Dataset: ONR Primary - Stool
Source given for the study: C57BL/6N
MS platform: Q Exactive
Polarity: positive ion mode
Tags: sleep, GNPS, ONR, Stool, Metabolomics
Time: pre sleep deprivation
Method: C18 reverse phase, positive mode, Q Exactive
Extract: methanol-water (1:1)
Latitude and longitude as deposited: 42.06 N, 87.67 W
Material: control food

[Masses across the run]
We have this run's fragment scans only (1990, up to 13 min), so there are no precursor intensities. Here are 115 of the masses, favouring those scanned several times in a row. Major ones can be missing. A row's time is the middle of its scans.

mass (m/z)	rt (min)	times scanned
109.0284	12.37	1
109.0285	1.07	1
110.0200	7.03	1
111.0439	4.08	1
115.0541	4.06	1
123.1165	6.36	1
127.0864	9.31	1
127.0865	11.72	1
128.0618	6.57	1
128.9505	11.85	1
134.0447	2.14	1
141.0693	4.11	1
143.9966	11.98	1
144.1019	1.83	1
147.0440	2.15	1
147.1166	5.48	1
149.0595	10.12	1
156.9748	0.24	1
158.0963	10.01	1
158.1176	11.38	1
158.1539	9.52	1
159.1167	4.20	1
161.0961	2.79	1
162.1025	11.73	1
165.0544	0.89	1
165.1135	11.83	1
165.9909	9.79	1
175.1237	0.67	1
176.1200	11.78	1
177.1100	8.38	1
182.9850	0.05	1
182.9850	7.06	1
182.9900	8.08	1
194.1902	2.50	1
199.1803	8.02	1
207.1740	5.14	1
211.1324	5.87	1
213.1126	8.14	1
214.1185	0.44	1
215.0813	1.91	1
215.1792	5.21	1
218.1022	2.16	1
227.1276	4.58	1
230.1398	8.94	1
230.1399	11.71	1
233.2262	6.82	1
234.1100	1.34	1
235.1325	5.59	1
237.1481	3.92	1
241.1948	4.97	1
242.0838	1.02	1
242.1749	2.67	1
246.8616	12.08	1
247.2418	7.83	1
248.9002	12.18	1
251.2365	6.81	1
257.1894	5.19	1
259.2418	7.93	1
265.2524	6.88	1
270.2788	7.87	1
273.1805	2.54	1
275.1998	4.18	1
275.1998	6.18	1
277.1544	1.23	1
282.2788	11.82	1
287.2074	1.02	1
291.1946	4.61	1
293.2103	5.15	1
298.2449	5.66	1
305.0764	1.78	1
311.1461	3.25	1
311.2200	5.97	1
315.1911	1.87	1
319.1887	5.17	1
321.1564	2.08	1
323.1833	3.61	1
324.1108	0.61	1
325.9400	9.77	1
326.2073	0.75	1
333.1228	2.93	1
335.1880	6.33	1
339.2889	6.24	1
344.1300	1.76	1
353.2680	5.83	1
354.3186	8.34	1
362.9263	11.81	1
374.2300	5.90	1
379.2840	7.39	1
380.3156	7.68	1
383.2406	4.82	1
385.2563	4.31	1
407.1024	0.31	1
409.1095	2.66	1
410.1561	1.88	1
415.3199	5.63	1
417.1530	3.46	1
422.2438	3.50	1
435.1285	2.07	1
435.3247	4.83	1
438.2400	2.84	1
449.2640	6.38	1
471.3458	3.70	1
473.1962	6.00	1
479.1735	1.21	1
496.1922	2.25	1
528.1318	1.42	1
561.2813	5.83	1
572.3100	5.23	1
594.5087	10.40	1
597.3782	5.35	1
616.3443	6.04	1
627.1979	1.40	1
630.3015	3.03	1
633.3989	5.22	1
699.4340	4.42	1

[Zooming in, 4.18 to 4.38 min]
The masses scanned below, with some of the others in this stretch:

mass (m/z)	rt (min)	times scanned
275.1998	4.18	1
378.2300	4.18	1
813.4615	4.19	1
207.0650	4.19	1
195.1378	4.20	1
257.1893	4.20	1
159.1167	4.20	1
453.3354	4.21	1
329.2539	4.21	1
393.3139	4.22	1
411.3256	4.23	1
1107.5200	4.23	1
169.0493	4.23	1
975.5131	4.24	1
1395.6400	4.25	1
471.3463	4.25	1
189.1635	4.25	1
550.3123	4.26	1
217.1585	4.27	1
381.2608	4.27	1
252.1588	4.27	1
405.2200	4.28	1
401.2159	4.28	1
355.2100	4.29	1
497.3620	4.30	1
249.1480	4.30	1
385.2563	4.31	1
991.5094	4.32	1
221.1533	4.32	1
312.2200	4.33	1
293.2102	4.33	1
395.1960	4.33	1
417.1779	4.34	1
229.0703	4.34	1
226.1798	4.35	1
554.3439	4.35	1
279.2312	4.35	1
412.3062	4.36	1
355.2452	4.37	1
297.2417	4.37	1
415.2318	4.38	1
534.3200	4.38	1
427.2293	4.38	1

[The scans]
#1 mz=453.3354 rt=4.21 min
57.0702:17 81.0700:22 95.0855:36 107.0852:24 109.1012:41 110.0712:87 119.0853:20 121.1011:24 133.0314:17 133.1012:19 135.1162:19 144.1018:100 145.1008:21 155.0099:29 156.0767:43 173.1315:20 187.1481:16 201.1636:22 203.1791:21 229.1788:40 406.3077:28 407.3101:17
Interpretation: The ion is C30H45O3+. Confidence 0.99.
Annotated peaks: 57.0702 C4H9+ | 81.0700 C6H9+ | 95.0855 C7H11+ | 107.0852 C8H11+ | 109.1012 C8H13+ | 119.0853 C9H11+ | 121.1011 C9H13+ | 133.1012 C10H13+ | 135.1162 C10H15+ | 145.1008 C11H13+ | 173.1315 C13H17+ | 187.1481 C14H19+ | 201.1636 C15H21+ | 203.1791 C15H23+ | 229.1788 C13H25O3+

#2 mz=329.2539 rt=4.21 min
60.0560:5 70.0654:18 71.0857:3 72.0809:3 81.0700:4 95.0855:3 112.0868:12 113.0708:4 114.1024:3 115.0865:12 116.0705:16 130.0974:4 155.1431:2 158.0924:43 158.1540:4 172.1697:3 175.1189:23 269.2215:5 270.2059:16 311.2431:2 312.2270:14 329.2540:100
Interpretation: [M+H]+, C16H32N4O3, C(CN=C(N)N)CC(NC(=O)CCCCCCCCC)C(=O)O, C10:0 N-Acyl Arginine [level 2].
Annotated peaks: 70.0654 C4H8N+ | 71.0857 C5H11+ (*CCCCC) | 72.0809 C4H10N+ | 81.0700 C6H9+ | 95.0855 C7H11+ | 112.0868 C5H10N3+ | 113.0708 C5H9N2O+ | 114.1024 C5H12N3+ | 115.0865 C5H11N2O+ | 116.0705 C5H10NO2+ | 130.0974 C5H12N3O+ (C11H21NO2 lost) | 155.1431 C10H19O+ (*C(=O)CCCCCCCCC) | 158.0924 C6H12N3O2+ (*C(CCCN=C(N)N)C(=O)O) | 172.1697 C10H22NO+ (*NC(=O)CCCCCCCCC) | 175.1189 C6H15N4O2+ (*NC(CCCN=C(N)N)C(=O)O) | 269.2215 C15H29N2O2+ (CH4N2O lost) | 270.2059 C15H28NO3+ (*CCCC(NC(=O)CCCCCCCCC)C(=O)O) | 311.2431 C16H31N4O2+ (H2O lost) | 312.2270 C16H30N3O3+ (NH3 lost) | 329.2540 C16H33N4O3+ (precursor)

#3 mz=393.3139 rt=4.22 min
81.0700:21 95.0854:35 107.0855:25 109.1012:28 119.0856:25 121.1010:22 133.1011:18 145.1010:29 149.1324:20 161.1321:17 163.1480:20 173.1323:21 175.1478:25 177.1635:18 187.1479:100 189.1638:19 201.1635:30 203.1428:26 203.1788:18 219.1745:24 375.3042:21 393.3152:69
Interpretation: The ion is C28H41O+. Confidence 0.98.
Annotated peaks: 81.0700 C6H9+ | 95.0854 C7H11+ | 107.0855 C8H11+ | 109.1012 C8H13+ | 119.0856 C9H11+ | 121.1010 C9H13+ | 133.1011 C10H13+ | 145.1010 C11H13+ | 149.1324 C11H17+ | 161.1321 C12H17+ | 163.1480 C12H19+ | 173.1323 C13H17+ | 175.1478 C13H19+ | 177.1635 C13H21+ | 187.1479 C14H19+ | 189.1638 C14H21+ | 201.1635 C15H21+ (C13H20O lost) | 203.1428 C14H19O+ (C14H22 lost) | 203.1788 C15H23+ (C13H18O lost) | 219.1745 C15H23O+ (C13H18 lost) | 375.3042 C28H39+ (H2O lost) | 393.3152 C28H41O+ (precursor)

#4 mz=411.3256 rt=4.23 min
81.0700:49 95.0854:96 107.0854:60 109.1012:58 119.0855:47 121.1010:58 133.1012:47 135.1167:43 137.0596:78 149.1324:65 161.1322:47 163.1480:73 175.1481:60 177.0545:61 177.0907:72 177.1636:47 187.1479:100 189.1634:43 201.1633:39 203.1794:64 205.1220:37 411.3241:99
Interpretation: The ion is C28H43O2+. Confidence 1.00.
Annotated peaks: 81.0700 C6H9+ | 95.0854 C7H11+ | 107.0854 C8H11+ | 109.1012 C8H13+ | 119.0855 C9H11+ | 121.1010 C9H13+ | 133.1012 C10H13+ | 135.1167 C10H15+ | 137.0596 C8H9O2+ | 149.1324 C11H17+ | 161.1322 C12H17+ | 163.1480 C12H19+ | 175.1481 C13H19+ | 177.0907 C11H13O2+ | 177.1636 C13H21+ | 187.1479 C14H19+ | 189.1634 C14H21+ | 201.1633 C15H21+ | 203.1794 C15H23+ | 205.1220 C13H17O2+ | 411.3241 C28H43O2+ (precursor)

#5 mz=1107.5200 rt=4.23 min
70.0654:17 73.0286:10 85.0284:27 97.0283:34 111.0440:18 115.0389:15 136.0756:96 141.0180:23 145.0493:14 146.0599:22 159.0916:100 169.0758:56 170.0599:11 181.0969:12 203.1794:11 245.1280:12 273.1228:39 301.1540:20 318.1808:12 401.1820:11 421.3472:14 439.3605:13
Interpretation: Small ions: 159.0916 C10H11N2+, 136.0756 C8H10NO+, 115.0389 C5H7O3+, 111.0440 C6H7O2+, 97.0283 C5H5O2+, 85.0284 C4H5O2+, 73.0286 C3H5O2+, 70.0654 C4H8N+. Possible markers: 159.0916 (tryptophan immonium), 136.0756 (tyrosine immonium), 70.0654 (proline immonium). No confident formula. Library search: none.

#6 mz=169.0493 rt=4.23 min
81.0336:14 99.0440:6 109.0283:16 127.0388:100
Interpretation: The ion is C8H9O4+. Confidence 0.99.
Annotated peaks: 81.0336 C5H5O+ (C3H4O3 lost) | 99.0440 C5H7O2+ (C3H2O2 lost) | 109.0283 C6H5O2+ (C2H4O2 lost) | 127.0388 C6H7O3+ (C2H2O lost)

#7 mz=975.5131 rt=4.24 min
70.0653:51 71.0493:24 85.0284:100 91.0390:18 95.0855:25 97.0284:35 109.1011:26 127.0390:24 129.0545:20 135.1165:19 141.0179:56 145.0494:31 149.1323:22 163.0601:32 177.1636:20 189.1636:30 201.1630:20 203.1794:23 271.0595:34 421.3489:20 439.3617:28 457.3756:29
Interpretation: Small ions: 163.0601 C6H11O5+, 149.1323 C11H17+, 135.1165 C10H15+, 129.0545 C6H9O3+, 127.0390 C6H7O3+, 109.1011 C8H13+, 97.0284 C5H5O2+, 95.0855 C7H11+, 91.0390 C3H7O3+, 85.0284 C4H5O2+, 71.0493 C4H7O+, 70.0653 C4H8N+. Possible markers: 163.0601 (hexose oxonium), 70.0653 (proline immonium). No confident formula. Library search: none.

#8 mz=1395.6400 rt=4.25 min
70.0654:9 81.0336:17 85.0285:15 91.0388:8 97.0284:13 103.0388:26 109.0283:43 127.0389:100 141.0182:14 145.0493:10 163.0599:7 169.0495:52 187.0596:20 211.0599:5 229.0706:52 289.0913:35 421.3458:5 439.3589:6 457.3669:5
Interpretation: Small ions: 141.0182 C6H5O4+, 127.0389 C6H7O3+, 109.0283 C6H5O2+, 103.0388 C4H7O3+, 97.0284 C5H5O2+, 91.0388 C3H7O3+, 85.0285 C4H5O2+, 81.0336 C5H5O+, 70.0654 C4H8N+. No confident formula. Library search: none.

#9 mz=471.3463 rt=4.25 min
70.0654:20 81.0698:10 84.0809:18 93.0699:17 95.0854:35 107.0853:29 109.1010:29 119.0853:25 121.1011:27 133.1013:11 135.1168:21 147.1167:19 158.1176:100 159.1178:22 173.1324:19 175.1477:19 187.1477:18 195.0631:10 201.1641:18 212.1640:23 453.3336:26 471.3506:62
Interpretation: Small ions: 173.1324 C13H17+, 158.1176 C8H16NO2+, 147.1167 C11H15+, 135.1168 C10H15+, 133.1013 C10H13+, 121.1011 C9H13+, 119.0853 C9H11+, 109.1010 C8H13+, 107.0853 C8H11+, 95.0854 C7H11+, 93.0699 C7H9+, 84.0809 C5H10N+, 81.0698 C6H9+, 70.0654 C4H8N+. Possible markers: 84.0809 (lysine or pipecolate immonium), 70.0654 (proline immonium). No confident formula. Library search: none.

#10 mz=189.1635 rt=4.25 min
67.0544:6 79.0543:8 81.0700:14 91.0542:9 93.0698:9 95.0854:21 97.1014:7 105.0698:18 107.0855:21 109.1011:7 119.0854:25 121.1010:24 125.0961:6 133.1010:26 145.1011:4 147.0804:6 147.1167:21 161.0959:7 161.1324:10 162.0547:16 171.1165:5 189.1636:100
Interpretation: The ion is C14H21+. Confidence 1.00.
Annotated peaks: 67.0544 C5H7+ (C9H14 lost) | 79.0543 C6H7+ (C8H14 lost) | 81.0700 C6H9+ (C8H12 lost) | 91.0542 C7H7+ (C7H14 lost) | 93.0698 C7H9+ (C7H12 lost) | 95.0854 C7H11+ (C7H10 lost) | 97.1014 C7H13+ (C7H8 lost) | 105.0698 C8H9+ (C6H12 lost) | 107.0855 C8H11+ (C6H10 lost) | 109.1011 C8H13+ (C6H8 lost) | 119.0854 C9H11+ (C5H10 lost) | 121.1010 C9H13+ (C5H8 lost) | 133.1010 C10H13+ (C4H8 lost) | 145.1011 C11H13+ (C3H8 lost) | 147.1167 C11H15+ (C3H6 lost) | 161.1324 C12H17+ (C2H4 lost) | 189.1636 C14H21+ (precursor)

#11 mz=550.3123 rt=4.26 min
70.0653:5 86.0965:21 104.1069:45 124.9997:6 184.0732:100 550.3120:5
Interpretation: The ion is C26H49NO9P+. Confidence 0.93.
Annotated peaks: 70.0653 C4H8N+ | 86.0965 C5H12N+ | 104.1069 C5H14NO+ | 124.9997 C2H6O4P+ | 184.0732 C5H15NO4P+ | 550.3120 C26H49NO9P+ (precursor)

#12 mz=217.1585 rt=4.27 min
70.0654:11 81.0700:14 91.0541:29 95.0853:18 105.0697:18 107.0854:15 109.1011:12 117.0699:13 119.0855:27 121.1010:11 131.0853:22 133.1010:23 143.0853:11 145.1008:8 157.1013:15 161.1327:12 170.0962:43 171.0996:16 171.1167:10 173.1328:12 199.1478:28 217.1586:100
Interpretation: Precursor loses H2O to 199.1478, C2H6O to 171.1167. Small ions: 173.1328 C13H17+, 171.1167 C13H15+, 161.1327 C12H17+, 157.1013 C12H13+, 145.1008 C11H13+, 143.0853 C11H11+, 133.1010 C10H13+, 131.0853 C10H11+, 121.1010 C9H13+, 119.0855 C9H11+, 117.0699 C9H9+, 109.1011 C8H13+, 107.0854 C8H11+, 105.0697 C8H9+, 95.0853 C7H11+, 91.0541 C7H7+, 81.0700 C6H9+. Possible markers: 91.0541 (benzyl or tropylium). No confident formula. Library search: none.

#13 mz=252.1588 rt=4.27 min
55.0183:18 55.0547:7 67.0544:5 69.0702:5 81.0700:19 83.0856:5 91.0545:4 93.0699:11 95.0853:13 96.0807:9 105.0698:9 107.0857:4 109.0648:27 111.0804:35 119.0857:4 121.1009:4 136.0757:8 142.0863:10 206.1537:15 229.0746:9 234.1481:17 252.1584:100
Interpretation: C14H22NO3+; most likely C14H21NO3 as [M+H]+. No structure assigned. Confidence 0.82.
Annotated peaks: 55.0183 C3H3O+ (C11H19NO2 lost) | 55.0547 C4H7+ (C10H15NO3 lost) | 67.0544 C5H7+ (C9H15NO3 lost) | 69.0702 C5H9+ (C9H13NO3 lost) | 81.0700 C6H9+ (C8H13NO3 lost) | 83.0856 C6H11+ (C8H11NO3 lost) | 91.0545 C7H7+ (C7H15NO3 lost) | 93.0699 C7H9+ (C7H13NO3 lost) | 95.0853 C7H11+ (C7H11NO3 lost) | 96.0807 C6H10N+ (C8H12O3 lost) | 105.0698 C8H9+ (C6H13NO3 lost) | 107.0857 C8H11+ (C6H11NO3 lost) | 109.0648 C7H9O+ (C7H13NO2 lost) | 111.0804 C7H11O+ (C7H11NO2 lost) | 119.0857 C9H11+ (C5H11NO3 lost) | 121.1009 C9H13+ (C5H9NO3 lost) | 136.0757 C8H10NO+ (C6H12O2 lost) | 142.0863 C7H12NO2+ (C7H10O lost) | 206.1537 C13H20NO+ (CH2O2 lost) | 234.1481 C14H20NO2+ (H2O lost) | 252.1584 C14H22NO3+ (precursor)

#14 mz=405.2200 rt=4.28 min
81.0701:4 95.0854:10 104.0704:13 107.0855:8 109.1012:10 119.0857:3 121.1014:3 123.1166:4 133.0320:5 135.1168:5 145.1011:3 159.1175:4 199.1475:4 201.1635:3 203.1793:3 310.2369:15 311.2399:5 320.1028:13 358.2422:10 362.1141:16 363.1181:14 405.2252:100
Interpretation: Small ions: 145.1011 C11H13+, 135.1168 C10H15+, 123.1166 C9H15+, 121.1014 C9H13+, 119.0857 C9H11+, 109.1012 C8H13+, 107.0855 C8H11+, 104.0704 C4H10NO2+, 95.0854 C7H11+, 81.0701 C6H9+. No confident formula. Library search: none.

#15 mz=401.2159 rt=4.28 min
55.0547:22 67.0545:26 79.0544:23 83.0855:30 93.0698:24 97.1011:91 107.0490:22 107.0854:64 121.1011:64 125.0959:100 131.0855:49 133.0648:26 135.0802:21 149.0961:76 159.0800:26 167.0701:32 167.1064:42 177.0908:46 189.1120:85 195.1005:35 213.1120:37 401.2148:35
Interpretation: C20H33O8+; most likely C20H32O8 as [M+H]+. No structure assigned. Confidence 0.92.
Annotated peaks: 55.0547 C4H7+ | 67.0545 C5H7+ | 79.0544 C6H7+ | 83.0855 C6H11+ | 93.0698 C7H9+ | 97.1011 C7H13+ | 107.0490 C7H7O+ | 107.0854 C8H11+ | 121.1011 C9H13+ | 125.0959 C8H13O+ | 131.0855 C10H11+ | 133.0648 C9H9O+ | 135.0802 C9H11O+ | 149.0961 C10H13O+ | 159.0800 C11H11O+ | 167.0701 C9H11O3+ | 167.1064 C10H15O2+ | 177.0908 C11H13O2+ | 189.1120 C9H17O4+ | 195.1005 C11H15O3+ | 213.1120 C11H17O4+ (C9H16O4 lost) | 401.2148 C20H33O8+ (precursor)

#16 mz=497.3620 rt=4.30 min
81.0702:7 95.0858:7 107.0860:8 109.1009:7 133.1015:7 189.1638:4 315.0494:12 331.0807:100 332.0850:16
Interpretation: Tentative composition C32H49O4+. Much of the strong signal is not assigned to this ion.

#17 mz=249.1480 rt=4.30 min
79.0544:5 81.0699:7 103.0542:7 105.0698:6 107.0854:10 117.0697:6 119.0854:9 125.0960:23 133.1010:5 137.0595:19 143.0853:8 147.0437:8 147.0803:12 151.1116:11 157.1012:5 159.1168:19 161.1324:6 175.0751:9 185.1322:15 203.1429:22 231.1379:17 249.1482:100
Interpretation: C15H21O3+; most likely C15H20O3 as [M+H]+. No structure assigned. Confidence 0.87.
Annotated peaks: 79.0544 C6H7+ (C9H14O3 lost) | 81.0699 C6H9+ (C9H12O3 lost) | 103.0542 C8H7+ (C7H14O3 lost) | 105.0698 C8H9+ (C7H12O3 lost) | 107.0854 C8H11+ (C7H10O3 lost) | 117.0697 C9H9+ (C6H12O3 lost) | 119.0854 C9H11+ (C6H10O3 lost) | 125.0960 C8H13O+ (C7H8O2 lost) | 133.1010 C10H13+ (C5H8O3 lost) | 137.0595 C8H9O2+ (C7H12O lost) | 143.0853 C11H11+ (C4H10O3 lost) | 147.0437 C9H7O2+ (C6H14O lost) | 147.0803 C10H11O+ (C5H10O2 lost) | 151.1116 C10H15O+ (C5H6O2 lost) | 157.1012 C12H13+ (C3H8O3 lost) | 159.1168 C12H15+ (C3H6O3 lost) | 161.1324 C12H17+ (C3H4O3 lost) | 175.0751 C11H11O2+ (C4H10O lost) | 185.1322 C14H17+ (CH2O2 + H2O lost) | 203.1429 C14H19O+ (CH2O2 lost) | 231.1379 C15H19O2+ (H2O lost) | 249.1482 C15H21O3+ (precursor)

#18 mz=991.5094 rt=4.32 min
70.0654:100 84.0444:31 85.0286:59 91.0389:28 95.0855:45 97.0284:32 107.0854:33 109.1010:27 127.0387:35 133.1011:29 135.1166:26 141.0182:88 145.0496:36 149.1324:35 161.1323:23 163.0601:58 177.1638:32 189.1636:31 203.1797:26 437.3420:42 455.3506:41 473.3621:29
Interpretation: Small ions: 163.0601 C6H11O5+, 161.1323 C12H17+, 149.1324 C11H17+, 145.0496 C6H9O4+, 141.0182 C6H5O4+, 135.1166 C10H15+, 133.1011 C10H13+, 127.0387 C6H7O3+, 109.1010 C8H13+, 107.0854 C8H11+, 97.0284 C5H5O2+, 95.0855 C7H11+, 91.0389 C3H7O3+, 85.0286 C4H5O2+, 84.0444 C4H6NO+, 70.0654 C4H8N+. Possible markers: 163.0601 (hexose oxonium), 84.0444 (glutamate or glutamine fragment), 70.0654 (proline immonium). No confident formula. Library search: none.

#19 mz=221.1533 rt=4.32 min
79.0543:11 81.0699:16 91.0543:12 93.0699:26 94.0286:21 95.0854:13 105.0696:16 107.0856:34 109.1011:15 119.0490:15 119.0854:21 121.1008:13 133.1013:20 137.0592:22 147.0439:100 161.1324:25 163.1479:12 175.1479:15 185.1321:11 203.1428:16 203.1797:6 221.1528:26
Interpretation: The ion is C14H21O2+. Confidence 1.00.
Annotated peaks: 79.0543 C6H7+ (C8H14O2 lost) | 81.0699 C6H9+ (C8H12O2 lost) | 91.0543 C7H7+ (C7H14O2 lost) | 93.0699 C7H9+ (C7H12O2 lost) | 95.0854 C7H11+ (C7H10O2 lost) | 105.0696 C8H9+ (C6H12O2 lost) | 107.0856 C8H11+ (C6H10O2 lost) | 109.1011 C8H13+ (C6H8O2 lost) | 119.0490 C8H7O+ (C6H14O lost) | 119.0854 C9H11+ (C5H10O2 lost) | 121.1008 C9H13+ (C5H8O2 lost) | 133.1013 C10H13+ (C4H8O2 lost) | 137.0592 C8H9O2+ (C6H12 lost) | 161.1324 C12H17+ (C2H4O2 lost) | 163.1479 C12H19+ (C2H2O2 lost) | 175.1479 C13H19+ (CH2O2 lost) | 185.1321 C14H17+ (2 H2O lost) | 203.1428 C14H19O+ (H2O lost) | 221.1528 C14H21O2+ (precursor)

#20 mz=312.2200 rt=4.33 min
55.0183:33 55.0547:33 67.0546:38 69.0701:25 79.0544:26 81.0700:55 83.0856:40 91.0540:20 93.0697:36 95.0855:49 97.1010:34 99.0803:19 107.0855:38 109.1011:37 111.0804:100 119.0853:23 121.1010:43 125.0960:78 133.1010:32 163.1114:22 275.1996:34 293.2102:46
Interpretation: Small ions: 133.1010 C10H13+, 121.1010 C9H13+, 119.0853 C9H11+, 111.0804 C7H11O+, 109.1011 C8H13+, 107.0855 C8H11+, 99.0803 C6H11O+, 97.1010 C7H13+, 95.0855 C7H11+, 93.0697 C7H9+, 91.0540 C7H7+, 83.0856 C6H11+, 81.0700 C6H9+, 79.0544 C6H7+, 69.0701 C5H9+, 67.0546 C5H7+, 55.0547 C4H7+, 55.0183 C3H3O+. Possible markers: 91.0540 (benzyl or tropylium). No confident formula. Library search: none.

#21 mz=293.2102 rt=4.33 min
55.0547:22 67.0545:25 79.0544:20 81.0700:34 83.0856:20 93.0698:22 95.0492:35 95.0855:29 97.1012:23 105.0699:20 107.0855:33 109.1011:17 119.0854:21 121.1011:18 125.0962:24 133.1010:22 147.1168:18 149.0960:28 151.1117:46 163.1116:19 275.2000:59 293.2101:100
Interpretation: The ion is C18H29O3+. Confidence 1.00.
Annotated peaks: 55.0547 C4H7+ | 67.0545 C5H7+ | 79.0544 C6H7+ | 81.0700 C6H9+ | 83.0856 C6H11+ | 93.0698 C7H9+ | 95.0492 C6H7O+ (C12H22O2 lost) | 95.0855 C7H11+ (C11H18O3 lost) | 97.1012 C7H13+ (C11H16O3 lost) | 105.0699 C8H9+ (C10H20O3 lost) | 107.0855 C8H11+ (C10H18O3 lost) | 109.1011 C8H13+ (C10H16O3 lost) | 119.0854 C9H11+ (C9H18O3 lost) | 121.1011 C9H13+ (C9H16O3 lost) | 125.0962 C8H13O+ (C10H16O2 lost) | 133.1010 C10H13+ (C8H16O3 lost) | 147.1168 C11H15+ (C7H14O3 lost) | 149.0960 C10H13O+ (C8H16O2 lost) | 151.1117 C10H15O+ (C8H14O2 lost) | 163.1116 C11H15O+ (C7H14O2 lost) | 275.2000 C18H27O2+ (H2O lost) | 293.2101 C18H29O3+ (precursor)

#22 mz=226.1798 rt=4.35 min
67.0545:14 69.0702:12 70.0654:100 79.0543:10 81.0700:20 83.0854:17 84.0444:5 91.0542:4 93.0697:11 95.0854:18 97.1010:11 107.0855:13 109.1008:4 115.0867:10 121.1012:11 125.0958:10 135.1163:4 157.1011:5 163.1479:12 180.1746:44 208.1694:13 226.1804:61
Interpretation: The ion is C13H24NO2+. Confidence 0.99.
Annotated peaks: 67.0545 C5H7+ (C8H17NO2 lost) | 69.0702 C5H9+ (C8H15NO2 lost) | 70.0654 C4H8N+ (C9H16O2 lost) | 79.0543 C6H7+ (C7H17NO2 lost) | 81.0700 C6H9+ (C7H15NO2 lost) | 83.0854 C6H11+ (C7H13NO2 lost) | 84.0444 C4H6NO+ (C9H18O lost) | 91.0542 C7H7+ | 93.0697 C7H9+ (C6H15NO2 lost) | 95.0854 C7H11+ (C6H13NO2 lost) | 97.1010 C7H13+ (C6H11NO2 lost) | 107.0855 C8H11+ (C5H13NO2 lost) | 109.1008 C8H13+ (C5H11NO2 lost) | 121.1012 C9H13+ (C4H11NO2 lost) | 125.0958 C8H13O+ (C5H11NO lost) | 135.1163 C10H15+ (C3H9NO2 lost) | 163.1479 C12H19+ (CH5NO2 lost) | 180.1746 C12H22N+ (CH2O2 lost) | 208.1694 C13H22NO+ (H2O lost) | 226.1804 C13H24NO2+ (precursor)

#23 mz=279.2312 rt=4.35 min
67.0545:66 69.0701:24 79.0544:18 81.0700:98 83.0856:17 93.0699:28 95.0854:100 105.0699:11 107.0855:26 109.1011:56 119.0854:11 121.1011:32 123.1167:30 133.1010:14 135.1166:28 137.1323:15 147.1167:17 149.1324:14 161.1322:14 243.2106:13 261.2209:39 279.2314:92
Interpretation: The ion is C18H31O2+. Confidence 1.00.
Annotated peaks: 67.0545 C5H7+ | 69.0701 C5H9+ | 79.0544 C6H7+ | 81.0700 C6H9+ (C12H22O2 lost) | 83.0856 C6H11+ (C12H20O2 lost) | 93.0699 C7H9+ (C11H22O2 lost) | 95.0854 C7H11+ (C11H20O2 lost) | 105.0699 C8H9+ (C10H22O2 lost) | 107.0855 C8H11+ (C10H20O2 lost) | 109.1011 C8H13+ (C10H18O2 lost) | 119.0854 C9H11+ (C9H20O2 lost) | 121.1011 C9H13+ (C9H18O2 lost) | 123.1167 C9H15+ (C9H16O2 lost) | 133.1010 C10H13+ (C8H18O2 lost) | 135.1166 C10H15+ (C8H16O2 lost) | 137.1323 C10H17+ (C8H14O2 lost) | 147.1167 C11H15+ (C7H16O2 lost) | 149.1324 C11H17+ (C7H14O2 lost) | 161.1322 C12H17+ (C6H14O2 lost) | 243.2106 C18H27+ (2 H2O lost) | 261.2209 C18H29O+ (H2O lost) | 279.2314 C18H31O2+ (precursor)

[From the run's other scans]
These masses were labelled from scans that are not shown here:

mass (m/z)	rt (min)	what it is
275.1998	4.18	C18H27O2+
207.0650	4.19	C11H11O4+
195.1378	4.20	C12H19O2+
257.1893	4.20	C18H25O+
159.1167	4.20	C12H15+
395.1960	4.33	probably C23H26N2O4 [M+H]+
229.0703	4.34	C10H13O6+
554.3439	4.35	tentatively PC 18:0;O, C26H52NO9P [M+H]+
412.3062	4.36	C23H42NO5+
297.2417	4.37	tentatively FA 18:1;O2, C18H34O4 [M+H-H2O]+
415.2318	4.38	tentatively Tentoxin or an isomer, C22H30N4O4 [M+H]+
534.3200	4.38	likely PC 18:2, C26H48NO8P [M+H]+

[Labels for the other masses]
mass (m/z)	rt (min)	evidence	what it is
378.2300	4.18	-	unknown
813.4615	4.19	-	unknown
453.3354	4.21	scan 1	C30H45O3+
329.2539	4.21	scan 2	putatively C10:0 N-Acyl Arginine, C16H32N4O3 [M+H]+
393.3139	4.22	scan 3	C28H41O+
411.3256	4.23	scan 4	C28H43O2+
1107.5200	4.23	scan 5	unknown
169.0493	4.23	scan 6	C8H9O4+
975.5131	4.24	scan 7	unknown
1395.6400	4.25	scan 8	unknown
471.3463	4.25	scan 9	unknown
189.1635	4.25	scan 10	C14H21+
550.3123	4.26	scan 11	C26H49NO9P+
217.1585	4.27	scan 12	unknown
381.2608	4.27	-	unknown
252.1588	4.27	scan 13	probably C14H21NO3 [M+H]+
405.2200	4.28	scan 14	unknown
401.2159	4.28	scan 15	probably C20H32O8 [M+H]+
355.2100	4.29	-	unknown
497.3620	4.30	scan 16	tentatively C32H49O4+ (the spectrum may be mixed)
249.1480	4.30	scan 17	probably C15H20O3 [M+H]+
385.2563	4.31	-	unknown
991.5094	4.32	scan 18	unknown
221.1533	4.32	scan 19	C14H21O2+
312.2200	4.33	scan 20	unknown
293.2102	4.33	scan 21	C18H29O3+
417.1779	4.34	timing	probably [M+Na]+ of the molecule that gives 395.1960 (C23H26N2O4)
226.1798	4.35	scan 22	C13H24NO2+
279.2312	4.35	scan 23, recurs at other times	C18H31O2+ (perhaps background, or a peak's tail)
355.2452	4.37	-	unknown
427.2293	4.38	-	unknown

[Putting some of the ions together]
- At 4.33 min, 2 masses probably come from one molecule, C23H26N2O4: 395.1960 [M+H]+ and 417.1779 [M+Na]+.